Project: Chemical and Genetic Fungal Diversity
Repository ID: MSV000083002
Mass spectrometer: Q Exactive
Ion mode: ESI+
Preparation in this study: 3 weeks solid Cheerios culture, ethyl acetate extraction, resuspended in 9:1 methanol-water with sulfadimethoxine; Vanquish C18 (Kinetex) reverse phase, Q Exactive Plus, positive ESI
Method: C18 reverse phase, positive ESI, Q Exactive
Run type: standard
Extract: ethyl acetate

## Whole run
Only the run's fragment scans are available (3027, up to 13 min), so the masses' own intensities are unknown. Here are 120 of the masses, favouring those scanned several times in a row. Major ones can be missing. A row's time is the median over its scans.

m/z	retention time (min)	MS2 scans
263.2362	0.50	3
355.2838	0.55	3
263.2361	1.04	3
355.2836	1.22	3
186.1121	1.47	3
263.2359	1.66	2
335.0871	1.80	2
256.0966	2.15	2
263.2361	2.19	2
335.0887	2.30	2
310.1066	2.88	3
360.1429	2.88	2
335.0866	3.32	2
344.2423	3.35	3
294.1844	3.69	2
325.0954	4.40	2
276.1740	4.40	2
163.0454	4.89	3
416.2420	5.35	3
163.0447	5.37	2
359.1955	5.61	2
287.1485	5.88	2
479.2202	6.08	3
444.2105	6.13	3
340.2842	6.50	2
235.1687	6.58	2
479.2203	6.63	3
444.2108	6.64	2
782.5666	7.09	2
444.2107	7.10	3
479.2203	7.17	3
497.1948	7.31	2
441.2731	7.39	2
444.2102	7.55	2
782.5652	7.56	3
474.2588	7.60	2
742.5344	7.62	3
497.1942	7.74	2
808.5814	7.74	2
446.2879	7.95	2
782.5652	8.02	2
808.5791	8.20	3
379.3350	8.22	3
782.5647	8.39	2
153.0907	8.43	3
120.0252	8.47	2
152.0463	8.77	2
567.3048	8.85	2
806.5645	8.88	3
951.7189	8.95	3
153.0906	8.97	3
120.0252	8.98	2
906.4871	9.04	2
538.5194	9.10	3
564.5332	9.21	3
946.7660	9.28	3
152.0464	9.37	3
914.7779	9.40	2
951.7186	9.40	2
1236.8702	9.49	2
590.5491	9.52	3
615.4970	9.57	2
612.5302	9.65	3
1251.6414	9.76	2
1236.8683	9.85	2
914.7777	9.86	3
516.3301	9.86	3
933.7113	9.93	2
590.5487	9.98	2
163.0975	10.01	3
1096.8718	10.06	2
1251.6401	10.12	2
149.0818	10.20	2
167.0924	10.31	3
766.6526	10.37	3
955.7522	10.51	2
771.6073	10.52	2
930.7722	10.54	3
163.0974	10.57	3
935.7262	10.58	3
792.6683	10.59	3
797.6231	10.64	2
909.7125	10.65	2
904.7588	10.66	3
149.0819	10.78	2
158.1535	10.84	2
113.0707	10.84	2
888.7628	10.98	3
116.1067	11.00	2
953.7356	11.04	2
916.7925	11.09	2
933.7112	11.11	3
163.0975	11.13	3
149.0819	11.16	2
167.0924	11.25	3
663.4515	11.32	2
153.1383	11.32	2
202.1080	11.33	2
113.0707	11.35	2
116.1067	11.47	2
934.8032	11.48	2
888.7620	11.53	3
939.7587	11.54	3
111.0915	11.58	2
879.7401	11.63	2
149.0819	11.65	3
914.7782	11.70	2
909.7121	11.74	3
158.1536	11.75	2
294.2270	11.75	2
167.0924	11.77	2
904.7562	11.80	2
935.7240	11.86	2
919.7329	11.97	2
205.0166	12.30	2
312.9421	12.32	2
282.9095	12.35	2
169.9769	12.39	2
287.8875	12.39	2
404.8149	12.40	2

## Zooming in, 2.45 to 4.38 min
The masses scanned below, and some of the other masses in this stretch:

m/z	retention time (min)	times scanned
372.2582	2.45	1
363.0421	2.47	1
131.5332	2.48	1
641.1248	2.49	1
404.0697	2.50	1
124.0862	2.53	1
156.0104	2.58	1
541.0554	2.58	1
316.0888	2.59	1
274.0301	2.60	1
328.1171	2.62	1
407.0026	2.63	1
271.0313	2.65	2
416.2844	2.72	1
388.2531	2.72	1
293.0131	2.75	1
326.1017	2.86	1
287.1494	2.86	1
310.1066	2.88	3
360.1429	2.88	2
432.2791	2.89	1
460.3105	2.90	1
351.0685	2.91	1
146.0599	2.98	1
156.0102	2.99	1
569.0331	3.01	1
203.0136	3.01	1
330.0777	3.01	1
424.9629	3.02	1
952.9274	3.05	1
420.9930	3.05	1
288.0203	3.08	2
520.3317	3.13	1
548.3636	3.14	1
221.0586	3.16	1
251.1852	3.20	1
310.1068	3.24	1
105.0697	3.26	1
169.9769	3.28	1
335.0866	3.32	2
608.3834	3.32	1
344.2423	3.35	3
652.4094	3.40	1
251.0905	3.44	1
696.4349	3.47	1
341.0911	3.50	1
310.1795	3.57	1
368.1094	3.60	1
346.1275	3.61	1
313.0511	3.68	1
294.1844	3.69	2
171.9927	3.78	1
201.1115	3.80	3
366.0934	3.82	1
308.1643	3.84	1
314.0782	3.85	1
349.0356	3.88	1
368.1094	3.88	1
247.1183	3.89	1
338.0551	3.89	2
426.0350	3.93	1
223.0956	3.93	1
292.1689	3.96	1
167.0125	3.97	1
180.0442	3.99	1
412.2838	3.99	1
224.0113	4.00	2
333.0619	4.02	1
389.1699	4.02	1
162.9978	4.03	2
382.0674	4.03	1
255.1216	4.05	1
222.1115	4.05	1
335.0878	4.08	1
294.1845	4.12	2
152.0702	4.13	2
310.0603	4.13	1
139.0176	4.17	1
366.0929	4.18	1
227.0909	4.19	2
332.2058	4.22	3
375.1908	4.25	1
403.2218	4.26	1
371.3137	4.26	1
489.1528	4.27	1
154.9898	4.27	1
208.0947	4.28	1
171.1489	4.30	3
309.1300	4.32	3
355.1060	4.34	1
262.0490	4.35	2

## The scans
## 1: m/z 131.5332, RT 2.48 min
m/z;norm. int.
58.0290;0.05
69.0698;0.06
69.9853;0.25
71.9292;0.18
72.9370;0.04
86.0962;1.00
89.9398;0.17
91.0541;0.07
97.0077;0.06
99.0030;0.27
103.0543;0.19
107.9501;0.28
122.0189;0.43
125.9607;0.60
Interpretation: No annotation.

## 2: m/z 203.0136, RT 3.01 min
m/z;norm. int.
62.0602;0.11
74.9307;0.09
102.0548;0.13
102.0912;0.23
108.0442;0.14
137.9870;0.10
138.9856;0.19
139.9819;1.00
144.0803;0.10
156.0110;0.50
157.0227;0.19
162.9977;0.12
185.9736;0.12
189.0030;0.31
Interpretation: Small ions: 108.0442 C6H6NO+.

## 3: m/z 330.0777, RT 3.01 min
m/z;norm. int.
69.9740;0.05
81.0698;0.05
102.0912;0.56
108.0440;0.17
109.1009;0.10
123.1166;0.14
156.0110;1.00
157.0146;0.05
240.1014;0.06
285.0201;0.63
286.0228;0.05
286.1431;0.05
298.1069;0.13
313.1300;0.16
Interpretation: Ranked ion formulas (unconfirmed): C17H16NO4S+ 0.32. Neutral losses: C2H7N to 285.0201. Small ions: 123.1166 C9H15+, 109.1009 C8H13+, 108.0440 C6H6NO+, 102.0912 C5H12NO+.

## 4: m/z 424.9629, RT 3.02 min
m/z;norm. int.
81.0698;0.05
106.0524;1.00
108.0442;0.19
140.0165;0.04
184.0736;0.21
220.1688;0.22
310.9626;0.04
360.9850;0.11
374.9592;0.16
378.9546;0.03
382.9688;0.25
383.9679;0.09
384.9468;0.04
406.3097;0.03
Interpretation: Small ions: 108.0442 C6H6NO+, 81.0698 C6H9+.

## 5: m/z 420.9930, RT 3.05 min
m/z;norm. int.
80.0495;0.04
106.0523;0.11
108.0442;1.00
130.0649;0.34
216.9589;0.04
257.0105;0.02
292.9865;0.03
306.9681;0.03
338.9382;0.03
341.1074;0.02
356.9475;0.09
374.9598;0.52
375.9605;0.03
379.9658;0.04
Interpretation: Small ions: 130.0649 C9H8N+, 108.0442 C6H6NO+.

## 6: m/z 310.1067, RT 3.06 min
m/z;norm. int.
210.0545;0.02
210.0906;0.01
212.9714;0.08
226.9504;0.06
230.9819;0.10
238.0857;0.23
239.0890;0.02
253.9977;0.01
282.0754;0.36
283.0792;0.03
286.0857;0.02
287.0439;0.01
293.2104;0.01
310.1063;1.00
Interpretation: C18H16NO4+; most likely C18H15NO4 as [M+H]+. No structure assigned. This scan alone may not settle the call. Confidence 0.88.
Assigned peaks: 210.0545: C13H8NO2+ (C5H8O2 lost) | 238.0857: C15H12NO2+ (C3H4O2 lost) | 282.0754: C16H12NO4+ (C2H4 lost) | 310.1063: C18H16NO4+ (precursor)
Ranked candidates for C18H15NO4 [M+H]+: ethyl 4-(1,3-dioxo-4H-isoquinolin-2-yl)benzoate, CCOC(=O)c1ccc(N2C(=O)Cc3ccccc3C2=O)cc1, p=35% | ethyl 2-(4-hydroxyphenyl)-4-oxoquinoline-1-carboxylate, CCOC(=O)n1c(-c2ccc(O)cc2)cc(=O)c2ccccc21, p=4% | none of these, p=61%

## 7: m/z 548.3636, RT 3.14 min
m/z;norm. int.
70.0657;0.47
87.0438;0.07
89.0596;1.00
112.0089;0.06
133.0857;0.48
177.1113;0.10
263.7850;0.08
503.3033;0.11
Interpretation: Tentative composition C24H54NO12+. Confidence 0.66.
Assigned peaks: 70.0657: C4H8N+ | 87.0438: C4H7O2+ | 89.0596: C4H9O2+ | 133.0857: C6H13O3+ | 177.1113: C8H17O4+ | 503.3033: C22H47O12+ (C2H7N lost)

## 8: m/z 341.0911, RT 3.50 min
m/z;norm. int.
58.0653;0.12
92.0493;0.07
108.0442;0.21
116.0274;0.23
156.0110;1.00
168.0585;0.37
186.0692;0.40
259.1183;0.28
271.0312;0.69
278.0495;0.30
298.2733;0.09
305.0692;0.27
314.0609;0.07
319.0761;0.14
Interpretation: Neutral losses: 2 H2O to 305.0692. Small ions: 108.0442 C6H6NO+, 92.0493 C6H6N+, 58.0653 C3H8N+.

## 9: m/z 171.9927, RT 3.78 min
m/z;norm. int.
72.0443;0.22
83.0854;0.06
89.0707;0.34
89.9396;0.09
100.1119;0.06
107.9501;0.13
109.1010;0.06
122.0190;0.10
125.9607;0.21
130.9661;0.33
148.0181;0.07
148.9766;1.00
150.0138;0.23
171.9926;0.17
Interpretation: Reads as inorganic or metal-containing ion. Confidence 0.80.

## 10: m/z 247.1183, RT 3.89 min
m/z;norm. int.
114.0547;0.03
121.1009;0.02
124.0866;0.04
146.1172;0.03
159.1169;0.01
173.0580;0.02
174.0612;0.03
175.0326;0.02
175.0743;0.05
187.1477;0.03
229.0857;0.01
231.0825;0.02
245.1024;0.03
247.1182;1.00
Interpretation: Small ions: 124.0866 C6H10N3+, 121.1009 C9H13+, 114.0547 C5H8NO2+.

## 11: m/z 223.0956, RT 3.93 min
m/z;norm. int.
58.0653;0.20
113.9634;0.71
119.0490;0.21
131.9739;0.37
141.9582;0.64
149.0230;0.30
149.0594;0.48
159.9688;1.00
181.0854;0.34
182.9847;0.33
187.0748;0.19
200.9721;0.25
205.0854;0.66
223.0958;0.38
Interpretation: C12H15O4+; most likely C12H14O4 as [M+H]+. No structure assigned. Some main peaks are unassigned, so the spectrum may be mixed.

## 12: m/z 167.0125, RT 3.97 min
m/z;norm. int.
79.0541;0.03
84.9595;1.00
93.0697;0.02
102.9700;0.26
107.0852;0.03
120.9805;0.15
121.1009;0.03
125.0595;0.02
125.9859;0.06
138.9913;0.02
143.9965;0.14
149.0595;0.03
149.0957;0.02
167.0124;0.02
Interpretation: Reads as inorganic or metal-containing ion. Confidence 0.80.

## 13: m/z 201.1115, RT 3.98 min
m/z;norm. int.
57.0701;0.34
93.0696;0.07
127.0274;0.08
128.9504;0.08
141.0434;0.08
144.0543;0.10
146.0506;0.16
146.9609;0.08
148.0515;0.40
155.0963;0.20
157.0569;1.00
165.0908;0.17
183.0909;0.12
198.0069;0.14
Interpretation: Composition C10H17O4+; not identified further. This scan alone may not settle the call.

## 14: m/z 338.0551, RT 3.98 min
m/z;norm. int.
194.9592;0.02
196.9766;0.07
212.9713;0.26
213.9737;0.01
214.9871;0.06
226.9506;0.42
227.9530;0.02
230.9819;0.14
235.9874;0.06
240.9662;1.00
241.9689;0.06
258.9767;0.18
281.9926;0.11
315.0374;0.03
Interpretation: Reads as inorganic or metal-containing ion. Confidence 0.80.

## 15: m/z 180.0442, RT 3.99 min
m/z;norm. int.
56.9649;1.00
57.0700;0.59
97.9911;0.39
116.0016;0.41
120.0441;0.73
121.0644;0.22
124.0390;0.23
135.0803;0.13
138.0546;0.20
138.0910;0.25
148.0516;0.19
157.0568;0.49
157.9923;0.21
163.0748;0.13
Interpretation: Small ions: 57.0700 C4H9+.

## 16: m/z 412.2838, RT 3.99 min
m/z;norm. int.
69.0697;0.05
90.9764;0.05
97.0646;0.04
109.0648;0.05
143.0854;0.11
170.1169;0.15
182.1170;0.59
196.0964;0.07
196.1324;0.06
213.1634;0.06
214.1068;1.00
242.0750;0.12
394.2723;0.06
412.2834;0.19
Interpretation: Composition C26H38NO3+; not identified further. Some main peaks are unassigned, so the spectrum may be mixed.

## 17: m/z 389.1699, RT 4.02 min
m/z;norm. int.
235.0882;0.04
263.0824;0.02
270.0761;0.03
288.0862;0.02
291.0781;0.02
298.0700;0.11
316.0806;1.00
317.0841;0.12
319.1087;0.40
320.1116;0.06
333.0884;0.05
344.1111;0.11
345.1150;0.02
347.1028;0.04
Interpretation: C20H25N2O6+; most likely C20H24N2O6 as [M+H]+. No structure assigned. This scan alone may not settle the call. Confidence 0.88.
Assigned peaks: 316.0806: C16H14NO6+ (C4H11N lost) | 344.1111: C18H18NO6+ (C2H7N lost)

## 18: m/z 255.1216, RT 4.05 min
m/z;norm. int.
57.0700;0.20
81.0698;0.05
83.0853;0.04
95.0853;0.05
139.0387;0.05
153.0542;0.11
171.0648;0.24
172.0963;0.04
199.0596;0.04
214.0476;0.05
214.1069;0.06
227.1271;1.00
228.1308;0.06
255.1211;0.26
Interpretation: Tentative composition C13H19O5+. Confidence 0.78.
Assigned peaks: 57.0700: C4H9+ (C9H10O5 lost) | 81.0698: C6H9+ (C7H10O5 lost) | 83.0853: C6H11+ (C7H8O5 lost) | 95.0853: C7H11+ (C6H8O5 lost) | 139.0387: C7H7O3+ (C6H12O2 lost) | 153.0542: C8H9O3+ (C5H10O2 lost) | 171.0648: C8H11O4+ (C5H8O lost) | 199.0596: C9H11O5+ (C4H8 lost) | 227.1271: C12H19O4+ (CO lost) | 255.1211: C13H19O5+ (precursor)

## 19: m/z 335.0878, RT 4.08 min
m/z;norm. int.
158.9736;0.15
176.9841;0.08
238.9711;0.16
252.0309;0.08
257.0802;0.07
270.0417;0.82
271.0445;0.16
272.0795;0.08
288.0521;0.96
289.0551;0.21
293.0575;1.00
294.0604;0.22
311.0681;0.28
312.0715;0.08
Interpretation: Probably not a sample metabolite as such: calcium adduct ion, CaC11H21NO8+. Confidence 0.54.

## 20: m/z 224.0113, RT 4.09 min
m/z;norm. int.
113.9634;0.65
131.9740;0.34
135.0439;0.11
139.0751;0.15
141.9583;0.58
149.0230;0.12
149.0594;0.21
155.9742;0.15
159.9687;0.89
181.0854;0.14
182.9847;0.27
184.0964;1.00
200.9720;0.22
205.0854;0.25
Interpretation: Probably not a sample metabolite as such: iron adduct ion, FeC7H10N3O2+. Confidence 0.90.

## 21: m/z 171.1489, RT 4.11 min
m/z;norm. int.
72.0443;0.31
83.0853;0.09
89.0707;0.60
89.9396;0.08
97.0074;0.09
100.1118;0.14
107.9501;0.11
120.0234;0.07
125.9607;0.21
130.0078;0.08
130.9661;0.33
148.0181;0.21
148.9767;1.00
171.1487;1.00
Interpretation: Tentative composition C9H19N2O+.

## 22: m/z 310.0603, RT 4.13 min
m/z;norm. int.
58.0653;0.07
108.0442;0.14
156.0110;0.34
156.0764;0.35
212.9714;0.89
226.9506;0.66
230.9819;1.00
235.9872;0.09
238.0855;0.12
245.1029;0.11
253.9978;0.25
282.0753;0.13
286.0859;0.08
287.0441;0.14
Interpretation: Reads as inorganic or metal-containing ion. Confidence 0.80.

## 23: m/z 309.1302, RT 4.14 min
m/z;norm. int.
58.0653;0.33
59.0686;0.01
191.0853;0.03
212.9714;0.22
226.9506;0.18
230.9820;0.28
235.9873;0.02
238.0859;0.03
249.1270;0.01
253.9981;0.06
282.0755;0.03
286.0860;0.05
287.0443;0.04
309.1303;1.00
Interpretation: Tentative composition C14H22NaO6+. This scan alone may not settle the call.

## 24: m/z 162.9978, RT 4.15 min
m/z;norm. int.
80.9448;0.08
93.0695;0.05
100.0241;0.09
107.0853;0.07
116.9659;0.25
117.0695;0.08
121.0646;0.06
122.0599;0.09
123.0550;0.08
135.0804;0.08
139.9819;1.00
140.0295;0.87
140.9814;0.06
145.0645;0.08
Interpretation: Reads as inorganic or metal-containing ion. This scan alone may not settle the call. Confidence 0.78.

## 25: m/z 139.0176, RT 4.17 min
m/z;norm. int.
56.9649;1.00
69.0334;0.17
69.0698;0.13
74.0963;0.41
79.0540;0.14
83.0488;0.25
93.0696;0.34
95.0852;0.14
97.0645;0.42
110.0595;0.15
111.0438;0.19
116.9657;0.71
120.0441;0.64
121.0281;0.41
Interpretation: Probably not a sample metabolite as such: calcium adduct ion, CaC4H7N2O+. This scan alone may not settle the call. Confidence 0.77.

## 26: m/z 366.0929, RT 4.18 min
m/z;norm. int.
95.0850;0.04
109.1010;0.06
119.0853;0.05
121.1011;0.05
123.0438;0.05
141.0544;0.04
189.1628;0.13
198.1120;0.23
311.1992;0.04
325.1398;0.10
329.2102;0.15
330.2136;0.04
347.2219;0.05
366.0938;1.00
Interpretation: Small ions: 141.0544 C7H9O3+, 123.0438 C7H7O2+, 121.1011 C9H13+, 119.0853 C9H11+, 109.1010 C8H13+, 95.0850 C7H11+.

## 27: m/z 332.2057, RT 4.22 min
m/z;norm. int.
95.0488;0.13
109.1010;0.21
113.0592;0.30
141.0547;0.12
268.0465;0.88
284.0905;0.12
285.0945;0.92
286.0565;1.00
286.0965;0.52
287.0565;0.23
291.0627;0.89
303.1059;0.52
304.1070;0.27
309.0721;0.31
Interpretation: Tentative composition C16H30NO6+. This scan alone may not settle the call. Some main peaks are unassigned, so the spectrum may be mixed.

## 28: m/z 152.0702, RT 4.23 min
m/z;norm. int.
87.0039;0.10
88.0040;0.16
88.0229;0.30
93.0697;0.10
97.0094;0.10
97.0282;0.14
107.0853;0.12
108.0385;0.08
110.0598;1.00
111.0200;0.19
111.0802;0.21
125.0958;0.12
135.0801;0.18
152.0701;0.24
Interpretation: C8H10NO2+; most likely C8H9NO2 as [M+H]+. No structure assigned.

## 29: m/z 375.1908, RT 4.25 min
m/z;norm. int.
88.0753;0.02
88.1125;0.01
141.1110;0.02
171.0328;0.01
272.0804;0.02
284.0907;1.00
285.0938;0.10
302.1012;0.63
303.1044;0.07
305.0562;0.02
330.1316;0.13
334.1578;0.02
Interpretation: Tentative composition C20H27N2O5+. Some main peaks are unassigned, so the spectrum may be mixed.

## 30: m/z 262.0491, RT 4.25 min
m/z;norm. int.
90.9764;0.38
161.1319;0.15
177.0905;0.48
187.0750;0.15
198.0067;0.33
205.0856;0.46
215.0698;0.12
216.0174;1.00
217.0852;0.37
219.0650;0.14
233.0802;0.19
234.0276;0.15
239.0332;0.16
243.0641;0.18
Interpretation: Probably not a sample metabolite as such: calcium adduct ion, CaC7H15N4O2Cl+. Confidence 0.64.

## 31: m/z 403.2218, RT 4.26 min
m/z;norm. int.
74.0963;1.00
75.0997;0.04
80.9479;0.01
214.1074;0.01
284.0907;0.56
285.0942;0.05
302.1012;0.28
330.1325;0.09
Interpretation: Tentative composition C22H31N2O5+. Confidence 0.59.
Assigned peaks: 74.0963: C4H12N+ | 302.1012: C16H16NO5+ (C6H15N lost) | 330.1325: C18H20NO5+ (C4H11N lost)

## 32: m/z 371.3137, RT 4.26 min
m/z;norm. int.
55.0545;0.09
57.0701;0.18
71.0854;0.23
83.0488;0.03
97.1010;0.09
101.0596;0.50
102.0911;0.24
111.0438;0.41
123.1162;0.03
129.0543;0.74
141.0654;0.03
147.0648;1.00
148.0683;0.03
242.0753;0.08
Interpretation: [M+H]+ of C22H42O4, probably Di(2-ethylhexyl) adipate, CCCCC(CC)COC(=O)CCCCC(=O)OCC(CC)CCCC. Confidence 0.88.
Assigned peaks: 55.0545: C4H7+ | 57.0701: C4H9+ from *CCCC | 71.0854: C5H11+ | 97.1010: C7H13+ | 101.0596: C5H9O2+ | 111.0438: C6H7O2+ | 129.0543: C6H9O3+ | 147.0648: C6H11O4+
Ranked candidates for C22H42O4 [M+H]+: Di(2-ethylhexyl) adipate, CCCCC(CC)COC(=O)CCCCC(=O)OCC(CC)CCCC, p=88% | none of these, p=12%

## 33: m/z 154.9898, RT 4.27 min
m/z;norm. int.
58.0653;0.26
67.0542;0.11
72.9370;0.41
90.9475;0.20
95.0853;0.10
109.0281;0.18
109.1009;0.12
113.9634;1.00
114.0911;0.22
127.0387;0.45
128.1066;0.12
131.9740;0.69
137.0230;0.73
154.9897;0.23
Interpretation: Probably not a sample metabolite as such: iron adduct ion, FeC4H7N2O+. Confidence 0.93.

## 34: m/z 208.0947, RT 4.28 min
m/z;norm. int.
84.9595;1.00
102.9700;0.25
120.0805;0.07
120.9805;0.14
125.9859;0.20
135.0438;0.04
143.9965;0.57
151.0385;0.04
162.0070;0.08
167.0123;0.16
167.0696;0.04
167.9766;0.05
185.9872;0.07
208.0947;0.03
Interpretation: Tentative composition C9H15NNaO3+. The call may need more than this one scan. Some main peaks are unassigned, so the spectrum may be mixed.

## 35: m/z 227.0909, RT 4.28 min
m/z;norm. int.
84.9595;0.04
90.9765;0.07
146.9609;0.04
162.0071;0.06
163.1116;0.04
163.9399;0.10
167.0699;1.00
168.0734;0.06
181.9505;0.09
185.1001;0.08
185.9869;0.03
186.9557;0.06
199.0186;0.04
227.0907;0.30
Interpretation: C11H15O5+; most likely C11H14O5 as [M+H]+. No structure assigned. This scan alone may not settle the call. Confidence 0.87.
Assigned peaks: 167.0699: C9H11O3+ (C2H4O2 lost) | 227.0907: C11H15O5+ (precursor)

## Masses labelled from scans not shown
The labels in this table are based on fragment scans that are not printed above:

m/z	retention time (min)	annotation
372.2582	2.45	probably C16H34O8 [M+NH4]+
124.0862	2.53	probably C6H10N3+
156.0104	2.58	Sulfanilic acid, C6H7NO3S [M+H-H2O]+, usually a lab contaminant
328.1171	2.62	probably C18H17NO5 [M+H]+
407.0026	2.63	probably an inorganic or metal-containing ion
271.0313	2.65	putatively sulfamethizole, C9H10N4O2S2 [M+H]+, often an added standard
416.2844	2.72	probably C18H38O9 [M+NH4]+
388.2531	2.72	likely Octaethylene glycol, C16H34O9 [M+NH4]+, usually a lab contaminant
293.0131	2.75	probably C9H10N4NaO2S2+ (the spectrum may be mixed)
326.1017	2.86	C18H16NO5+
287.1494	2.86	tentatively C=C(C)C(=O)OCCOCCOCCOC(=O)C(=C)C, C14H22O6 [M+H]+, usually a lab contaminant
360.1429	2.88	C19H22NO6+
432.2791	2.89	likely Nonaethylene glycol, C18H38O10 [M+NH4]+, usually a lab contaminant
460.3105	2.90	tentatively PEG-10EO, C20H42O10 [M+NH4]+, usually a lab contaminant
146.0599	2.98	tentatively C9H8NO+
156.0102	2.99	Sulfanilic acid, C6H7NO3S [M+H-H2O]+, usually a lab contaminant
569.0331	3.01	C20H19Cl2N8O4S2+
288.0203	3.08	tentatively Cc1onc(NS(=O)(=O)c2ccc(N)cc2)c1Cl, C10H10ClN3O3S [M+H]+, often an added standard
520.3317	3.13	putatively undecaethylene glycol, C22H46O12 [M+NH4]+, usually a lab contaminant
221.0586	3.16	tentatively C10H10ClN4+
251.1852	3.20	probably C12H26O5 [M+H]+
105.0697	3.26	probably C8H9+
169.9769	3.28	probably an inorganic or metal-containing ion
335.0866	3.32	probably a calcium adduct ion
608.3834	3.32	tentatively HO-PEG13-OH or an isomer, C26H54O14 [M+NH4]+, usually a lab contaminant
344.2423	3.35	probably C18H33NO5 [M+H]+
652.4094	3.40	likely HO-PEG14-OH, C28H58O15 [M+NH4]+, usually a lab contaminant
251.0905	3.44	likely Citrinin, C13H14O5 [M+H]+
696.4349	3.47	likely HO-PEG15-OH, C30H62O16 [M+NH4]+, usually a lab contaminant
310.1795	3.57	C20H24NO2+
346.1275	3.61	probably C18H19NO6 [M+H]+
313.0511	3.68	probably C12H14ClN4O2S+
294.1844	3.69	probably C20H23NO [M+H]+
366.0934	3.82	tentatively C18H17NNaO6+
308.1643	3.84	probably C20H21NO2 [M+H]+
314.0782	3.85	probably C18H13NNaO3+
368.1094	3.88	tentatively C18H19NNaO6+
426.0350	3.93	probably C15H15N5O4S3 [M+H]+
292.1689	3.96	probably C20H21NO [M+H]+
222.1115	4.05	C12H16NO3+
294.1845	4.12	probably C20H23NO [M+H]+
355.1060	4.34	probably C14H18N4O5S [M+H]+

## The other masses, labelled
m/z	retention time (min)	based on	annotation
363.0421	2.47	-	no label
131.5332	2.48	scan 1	no label
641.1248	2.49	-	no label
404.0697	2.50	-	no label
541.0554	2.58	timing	probably [2M+H]+ of the molecule that gives 271.0313 (putatively sulfamethizole), often an added standard
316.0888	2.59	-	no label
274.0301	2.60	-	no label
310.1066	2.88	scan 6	probably C18H15NO4 [M+H]+
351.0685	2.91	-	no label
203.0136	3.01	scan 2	no label
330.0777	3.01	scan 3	no label
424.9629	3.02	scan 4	no label
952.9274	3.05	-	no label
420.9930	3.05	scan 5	no label
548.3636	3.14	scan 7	tentatively C24H54NO12+
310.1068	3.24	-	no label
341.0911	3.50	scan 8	no label
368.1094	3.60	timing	probably [M+Na]+ of the molecule that gives 346.1275 (C18H19NO6)
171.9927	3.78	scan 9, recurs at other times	probably an inorganic or metal-containing ion (perhaps background, or a peak's tail)
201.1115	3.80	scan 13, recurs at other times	probably C10H17O4+ (perhaps background, or a peak's tail)
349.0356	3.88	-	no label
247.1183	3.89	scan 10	no label
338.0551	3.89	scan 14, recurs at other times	probably an inorganic or metal-containing ion (perhaps background, or a peak's tail)
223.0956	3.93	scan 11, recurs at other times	probably C12H14O4 [M+H]+ (the spectrum may be mixed) (perhaps background, or a peak's tail)
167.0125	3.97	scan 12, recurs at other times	probably an inorganic or metal-containing ion (perhaps background, or a peak's tail)
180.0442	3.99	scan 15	no label
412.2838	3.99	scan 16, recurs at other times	probably C26H38NO3+ (the spectrum may be mixed) (perhaps background, or a peak's tail)
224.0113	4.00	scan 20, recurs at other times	probably an iron adduct ion (perhaps background, or a peak's tail)
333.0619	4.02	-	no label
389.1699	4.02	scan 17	probably C20H24N2O6 [M+H]+
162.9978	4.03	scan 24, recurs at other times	probably an inorganic or metal-containing ion (perhaps background, or a peak's tail)
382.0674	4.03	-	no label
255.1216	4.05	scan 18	tentatively C13H19O5+
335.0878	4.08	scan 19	probably a calcium adduct ion
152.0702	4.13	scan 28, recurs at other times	probably C8H9NO2 [M+H]+ (perhaps background, or a peak's tail)
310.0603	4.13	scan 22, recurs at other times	probably an inorganic or metal-containing ion (perhaps background, or a peak's tail)
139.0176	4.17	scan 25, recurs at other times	probably a calcium adduct ion (perhaps background, or a peak's tail)
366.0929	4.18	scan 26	no label
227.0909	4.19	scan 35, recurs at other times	probably C11H14O5 [M+H]+ (perhaps background, or a peak's tail)
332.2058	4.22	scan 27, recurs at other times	tentatively C16H30NO6+ (the spectrum may be mixed) (perhaps background, or a peak's tail)
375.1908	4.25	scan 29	tentatively C20H27N2O5+ (the spectrum may be mixed)
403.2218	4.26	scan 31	tentatively C22H31N2O5+
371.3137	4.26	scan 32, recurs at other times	likely Di(2-ethylhexyl) adipate, C22H42O4 [M+H]+, usually a lab contaminant (perhaps background, or a peak's tail)
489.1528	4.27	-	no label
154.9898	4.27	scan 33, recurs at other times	probably an iron adduct ion (perhaps background, or a peak's tail)
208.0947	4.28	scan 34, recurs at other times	tentatively C9H15NNaO3+ (the spectrum may be mixed) (perhaps background, or a peak's tail)
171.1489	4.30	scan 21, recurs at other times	tentatively C9H19N2O+ (perhaps background, or a peak's tail)
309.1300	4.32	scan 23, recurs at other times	tentatively C14H22NaO6+ (perhaps background, or a peak's tail)
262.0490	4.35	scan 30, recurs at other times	probably a calcium adduct ion (perhaps background, or a peak's tail)

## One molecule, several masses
- At 2.65 min, 2 masses probably come from one molecule, putatively sulfamethizole (C9H10N4O2S2), often an added standard: 271.0313 [M+H]+ and 541.0554 [2M+H]+.
- At 3.61 min, 2 masses probably come from one molecule, C18H19NO6: 346.1275 [M+H]+ and 368.1094 [M+Na]+.